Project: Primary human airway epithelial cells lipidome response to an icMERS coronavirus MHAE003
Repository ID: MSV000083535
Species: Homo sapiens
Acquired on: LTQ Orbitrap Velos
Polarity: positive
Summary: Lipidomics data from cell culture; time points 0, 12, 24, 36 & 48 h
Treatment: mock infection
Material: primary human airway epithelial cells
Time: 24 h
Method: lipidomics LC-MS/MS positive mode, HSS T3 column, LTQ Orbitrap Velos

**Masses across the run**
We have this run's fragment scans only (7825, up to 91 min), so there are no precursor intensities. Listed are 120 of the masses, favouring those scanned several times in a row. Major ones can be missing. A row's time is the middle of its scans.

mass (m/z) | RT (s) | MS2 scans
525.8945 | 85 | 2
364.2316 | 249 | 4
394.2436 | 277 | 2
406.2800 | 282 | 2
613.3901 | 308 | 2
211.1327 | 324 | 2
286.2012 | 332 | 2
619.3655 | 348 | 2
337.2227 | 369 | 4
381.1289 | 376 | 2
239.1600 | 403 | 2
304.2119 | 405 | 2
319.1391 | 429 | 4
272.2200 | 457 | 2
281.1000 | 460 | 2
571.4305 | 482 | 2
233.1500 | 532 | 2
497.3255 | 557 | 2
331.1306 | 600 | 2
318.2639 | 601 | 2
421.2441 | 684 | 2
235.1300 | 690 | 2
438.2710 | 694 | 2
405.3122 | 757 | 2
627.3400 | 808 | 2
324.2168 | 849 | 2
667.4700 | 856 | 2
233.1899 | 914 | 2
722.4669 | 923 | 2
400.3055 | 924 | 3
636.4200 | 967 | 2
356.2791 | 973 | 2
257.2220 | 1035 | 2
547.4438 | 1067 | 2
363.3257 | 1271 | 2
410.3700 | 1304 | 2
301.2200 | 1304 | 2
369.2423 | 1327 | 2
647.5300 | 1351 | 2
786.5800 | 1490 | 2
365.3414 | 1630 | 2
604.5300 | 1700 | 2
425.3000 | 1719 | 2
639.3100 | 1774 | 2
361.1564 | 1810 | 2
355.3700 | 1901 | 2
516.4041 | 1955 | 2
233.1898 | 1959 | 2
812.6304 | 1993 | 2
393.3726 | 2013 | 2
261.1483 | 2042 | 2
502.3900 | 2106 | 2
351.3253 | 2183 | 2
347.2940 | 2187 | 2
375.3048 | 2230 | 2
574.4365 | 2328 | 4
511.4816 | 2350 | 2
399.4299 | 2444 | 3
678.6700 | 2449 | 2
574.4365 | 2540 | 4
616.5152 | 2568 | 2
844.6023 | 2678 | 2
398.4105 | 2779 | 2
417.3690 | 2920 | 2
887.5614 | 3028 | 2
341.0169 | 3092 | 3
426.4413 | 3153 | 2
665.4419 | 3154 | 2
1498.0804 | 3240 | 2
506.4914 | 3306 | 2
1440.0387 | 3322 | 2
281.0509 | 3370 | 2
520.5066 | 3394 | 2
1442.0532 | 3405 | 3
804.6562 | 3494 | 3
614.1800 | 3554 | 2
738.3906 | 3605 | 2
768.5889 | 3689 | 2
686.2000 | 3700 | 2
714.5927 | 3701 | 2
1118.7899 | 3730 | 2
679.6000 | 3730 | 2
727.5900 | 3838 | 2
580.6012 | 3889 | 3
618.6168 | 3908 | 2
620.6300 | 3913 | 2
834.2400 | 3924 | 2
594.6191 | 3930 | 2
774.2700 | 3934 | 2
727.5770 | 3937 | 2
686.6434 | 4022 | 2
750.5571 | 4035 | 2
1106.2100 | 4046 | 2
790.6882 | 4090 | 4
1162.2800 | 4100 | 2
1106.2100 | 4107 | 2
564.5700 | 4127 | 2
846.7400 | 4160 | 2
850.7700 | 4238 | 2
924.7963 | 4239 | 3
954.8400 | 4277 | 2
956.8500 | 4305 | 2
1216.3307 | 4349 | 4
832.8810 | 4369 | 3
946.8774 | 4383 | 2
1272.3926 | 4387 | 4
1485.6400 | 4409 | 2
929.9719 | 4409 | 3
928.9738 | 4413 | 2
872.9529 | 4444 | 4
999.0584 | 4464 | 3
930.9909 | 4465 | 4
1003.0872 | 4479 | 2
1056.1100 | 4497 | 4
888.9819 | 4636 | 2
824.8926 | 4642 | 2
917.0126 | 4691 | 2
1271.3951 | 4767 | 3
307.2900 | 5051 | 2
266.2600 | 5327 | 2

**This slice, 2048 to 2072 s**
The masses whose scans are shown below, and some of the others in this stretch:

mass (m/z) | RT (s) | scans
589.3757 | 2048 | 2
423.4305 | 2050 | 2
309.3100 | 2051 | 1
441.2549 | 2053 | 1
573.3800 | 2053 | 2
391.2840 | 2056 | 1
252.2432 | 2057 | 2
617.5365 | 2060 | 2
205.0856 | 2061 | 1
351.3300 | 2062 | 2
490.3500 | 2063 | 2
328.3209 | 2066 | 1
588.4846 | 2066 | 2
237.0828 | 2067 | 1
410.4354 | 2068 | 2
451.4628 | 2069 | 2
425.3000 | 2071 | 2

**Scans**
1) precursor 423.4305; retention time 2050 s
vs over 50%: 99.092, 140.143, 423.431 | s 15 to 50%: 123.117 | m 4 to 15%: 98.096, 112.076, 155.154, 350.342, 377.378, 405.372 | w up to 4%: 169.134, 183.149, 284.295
Tentatively N-(2,2,6,6-tetramethylpiperidin-4-yl)octadecanamide, CCCCCCCCCCCCCCCCCC(=O)NC1CC(C)(C)NC(C)(C)C1 or a related isomer (C27H54N2O, [M+H]+).
Annotated peaks:
423.431 C27H55N2O+ (precursor)
377.378 C26H49O+ loss of CH6N2
350.342 C23H44NO+ loss of C4H11N
284.295 C18H38NO+
183.149 C10H19N2O+
155.154 C9H19N2+
140.143 C9H18N+
123.117 C9H15+
112.076 C6H10NO+
99.092 C5H11N2+
98.096 C6H12N+

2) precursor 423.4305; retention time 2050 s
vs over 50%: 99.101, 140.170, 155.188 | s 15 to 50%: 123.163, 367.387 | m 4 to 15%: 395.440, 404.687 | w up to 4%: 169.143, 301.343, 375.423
Ion formula probably C27H55N2O+. A better scan would help confirm this. Some main peaks are unassigned, so the spectrum may be mixed.

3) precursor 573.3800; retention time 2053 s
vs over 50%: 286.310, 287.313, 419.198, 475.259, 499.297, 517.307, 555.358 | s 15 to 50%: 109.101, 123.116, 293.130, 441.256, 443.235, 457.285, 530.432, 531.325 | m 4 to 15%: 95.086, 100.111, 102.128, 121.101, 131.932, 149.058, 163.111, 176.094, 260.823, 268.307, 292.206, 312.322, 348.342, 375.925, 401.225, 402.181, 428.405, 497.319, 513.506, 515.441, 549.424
Fragments with one fitting formula: 123.116 C9H15+, 121.101 C9H13+, 109.101 C8H13+, 102.128 C6H16N+, 100.111 C6H14N+, 95.086 C7H11+. No formula scored well. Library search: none.

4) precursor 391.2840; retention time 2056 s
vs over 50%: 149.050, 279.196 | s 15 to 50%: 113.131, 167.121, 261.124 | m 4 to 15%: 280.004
Likely formula C24H38O4 ([M+H]+, ion C24H39O4+). Some main peaks are unassigned, so the spectrum may be mixed.

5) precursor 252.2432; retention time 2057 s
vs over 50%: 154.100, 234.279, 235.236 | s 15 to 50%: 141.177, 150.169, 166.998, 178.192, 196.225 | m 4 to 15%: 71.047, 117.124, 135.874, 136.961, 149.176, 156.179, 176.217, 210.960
The ion is C15H30N3+. A better scan would help confirm this. Some main peaks are unassigned, so the spectrum may be mixed.

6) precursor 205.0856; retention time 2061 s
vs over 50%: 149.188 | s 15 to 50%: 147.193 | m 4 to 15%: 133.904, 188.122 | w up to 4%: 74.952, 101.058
Ion formula probably C12H13O3+. A better scan would help confirm this. Some main peaks are unassigned, so the spectrum may be mixed.

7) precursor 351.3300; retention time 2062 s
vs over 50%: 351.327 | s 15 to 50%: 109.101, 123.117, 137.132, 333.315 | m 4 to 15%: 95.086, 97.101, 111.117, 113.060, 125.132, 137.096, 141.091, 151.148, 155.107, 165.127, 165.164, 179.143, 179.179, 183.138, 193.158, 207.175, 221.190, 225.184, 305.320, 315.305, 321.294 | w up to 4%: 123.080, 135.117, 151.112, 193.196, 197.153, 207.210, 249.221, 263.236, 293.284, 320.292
Fragments with one fitting formula: 151.148 C11H19+, 137.132 C10H17+, 135.117 C10H15+, 125.132 C9H17+, 123.117 C9H15+, 111.117 C8H15+, 109.101 C8H13+, 97.101 C7H13+, 95.086 C7H11+. No formula scored well. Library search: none.

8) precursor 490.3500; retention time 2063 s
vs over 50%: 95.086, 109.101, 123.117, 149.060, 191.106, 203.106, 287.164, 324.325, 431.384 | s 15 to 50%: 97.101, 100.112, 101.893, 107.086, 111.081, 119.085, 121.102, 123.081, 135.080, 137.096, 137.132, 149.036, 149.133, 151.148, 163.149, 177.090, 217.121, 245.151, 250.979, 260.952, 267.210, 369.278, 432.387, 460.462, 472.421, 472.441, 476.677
Fragments with one fitting formula: 163.149 C12H19+, 151.148 C11H19+, 149.133 C11H17+, 137.132 C10H17+, 123.117 C9H15+, 123.081 C8H11O+, 121.102 C9H13+, 119.085 C9H11+, 109.101 C8H13+, 107.086 C8H11+, 100.112 C6H14N+, 97.101 C7H13+, 95.086 C7H11+. Ranked ion formulas (unconfirmed): C29H48NO5+ 0.48. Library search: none.

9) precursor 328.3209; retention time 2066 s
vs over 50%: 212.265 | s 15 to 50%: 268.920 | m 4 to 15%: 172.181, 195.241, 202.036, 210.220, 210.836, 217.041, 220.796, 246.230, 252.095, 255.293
Ion formula probably C20H42NO2+. Some main peaks are unassigned, so the spectrum may be mixed.

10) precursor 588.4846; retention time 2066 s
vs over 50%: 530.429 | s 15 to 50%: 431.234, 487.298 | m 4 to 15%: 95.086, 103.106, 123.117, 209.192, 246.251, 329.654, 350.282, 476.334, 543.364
Fragments with one fitting formula: 123.117 C9H15+, 95.086 C7H11+. No formula scored well. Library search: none.

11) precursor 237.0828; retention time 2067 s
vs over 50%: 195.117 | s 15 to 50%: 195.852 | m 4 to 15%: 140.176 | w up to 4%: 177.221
Reads as inorganic or metal-containing ion. A better scan would help confirm this.

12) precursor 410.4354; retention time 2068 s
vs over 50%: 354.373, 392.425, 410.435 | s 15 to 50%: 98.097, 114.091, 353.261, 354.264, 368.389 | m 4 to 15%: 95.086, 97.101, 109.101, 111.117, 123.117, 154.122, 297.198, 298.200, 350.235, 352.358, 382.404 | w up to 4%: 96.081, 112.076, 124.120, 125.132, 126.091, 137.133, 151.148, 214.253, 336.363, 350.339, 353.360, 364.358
Likely formula C27H55NO ([M+H]+, ion C27H56NO+).
Annotated peaks:
410.435 C27H56NO+ (precursor)
392.425 C27H54N+ loss of H2O
382.404 C25H52NO+ loss of C2H4
368.389 C24H50NO+ loss of C3H6
354.373 C23H48NO+ loss of C4H8
352.358 C23H46NO+ loss of C4H10
123.117 C9H15+
114.091 C6H12NO+
111.117 C8H15+
109.101 C8H13+
98.097 C6H12N+
97.101 C7H13+
96.081 C6H10N+
95.086 C7H11+

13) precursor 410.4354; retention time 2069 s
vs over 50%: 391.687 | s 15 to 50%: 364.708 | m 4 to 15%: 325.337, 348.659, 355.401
The ion is C27H56NO+. A better scan would help confirm this. Some main peaks are unassigned, so the spectrum may be mixed.

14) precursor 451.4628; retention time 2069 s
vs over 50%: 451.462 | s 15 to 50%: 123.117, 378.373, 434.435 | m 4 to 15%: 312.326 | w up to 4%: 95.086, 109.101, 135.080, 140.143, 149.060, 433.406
Likely formula C29H58N2O ([M+H]+, ion C29H59N2O+).
Annotated peaks:
451.462 C29H59N2O+ (precursor)
434.435 C29H56NO+ loss of NH3
378.373 C25H48NO+ loss of C4H11N
312.326 C20H42NO+
140.143 C9H18N+
123.117 C9H15+
109.101 C8H13+
Possible structures for C29H58N2O [M+H]+ (probability):
CCCCCCCCCCCCCCCCCCCC(=O)NC1CC(C)(C)NC(C)(C)C1 (in silico): 0.19
other: 0.81

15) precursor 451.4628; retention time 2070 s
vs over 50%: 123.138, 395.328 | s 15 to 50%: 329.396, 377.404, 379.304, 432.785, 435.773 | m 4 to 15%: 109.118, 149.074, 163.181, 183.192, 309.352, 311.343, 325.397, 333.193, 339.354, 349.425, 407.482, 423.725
The ion is C29H59N2O+. A better scan would help confirm this. Some main peaks are unassigned, so the spectrum may be mixed.

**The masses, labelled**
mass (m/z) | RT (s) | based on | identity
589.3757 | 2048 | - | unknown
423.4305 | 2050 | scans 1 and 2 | tentatively N-(2,2,6,6-tetramethylpiperidin-4-yl)octadecanamide or an isomer, C27H54N2O [M+H]+, usually a lab contaminant
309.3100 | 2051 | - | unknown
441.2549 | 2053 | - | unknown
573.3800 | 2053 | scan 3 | unknown
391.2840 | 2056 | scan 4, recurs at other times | probably C24H38O4 [M+H]+ (the spectrum may be mixed) (perhaps background, or a peak's tail)
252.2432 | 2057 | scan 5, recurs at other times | probably C15H30N3+ (the spectrum may be mixed) (perhaps background, or a peak's tail)
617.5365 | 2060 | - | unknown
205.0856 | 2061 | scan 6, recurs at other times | tentatively C12H13O3+ (the spectrum may be mixed) (perhaps background, or a peak's tail)
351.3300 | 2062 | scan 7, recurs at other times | unknown (perhaps background, or a peak's tail)
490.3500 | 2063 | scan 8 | unknown
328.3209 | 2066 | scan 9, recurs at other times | tentatively C20H42NO2+ (the spectrum may be mixed) (perhaps background, or a peak's tail)
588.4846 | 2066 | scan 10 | unknown
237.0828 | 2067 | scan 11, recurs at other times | probably an inorganic or metal-containing ion (perhaps background, or a peak's tail)
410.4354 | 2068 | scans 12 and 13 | probably C27H55NO [M+H]+
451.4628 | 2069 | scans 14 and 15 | probably C29H58N2O [M+H]+
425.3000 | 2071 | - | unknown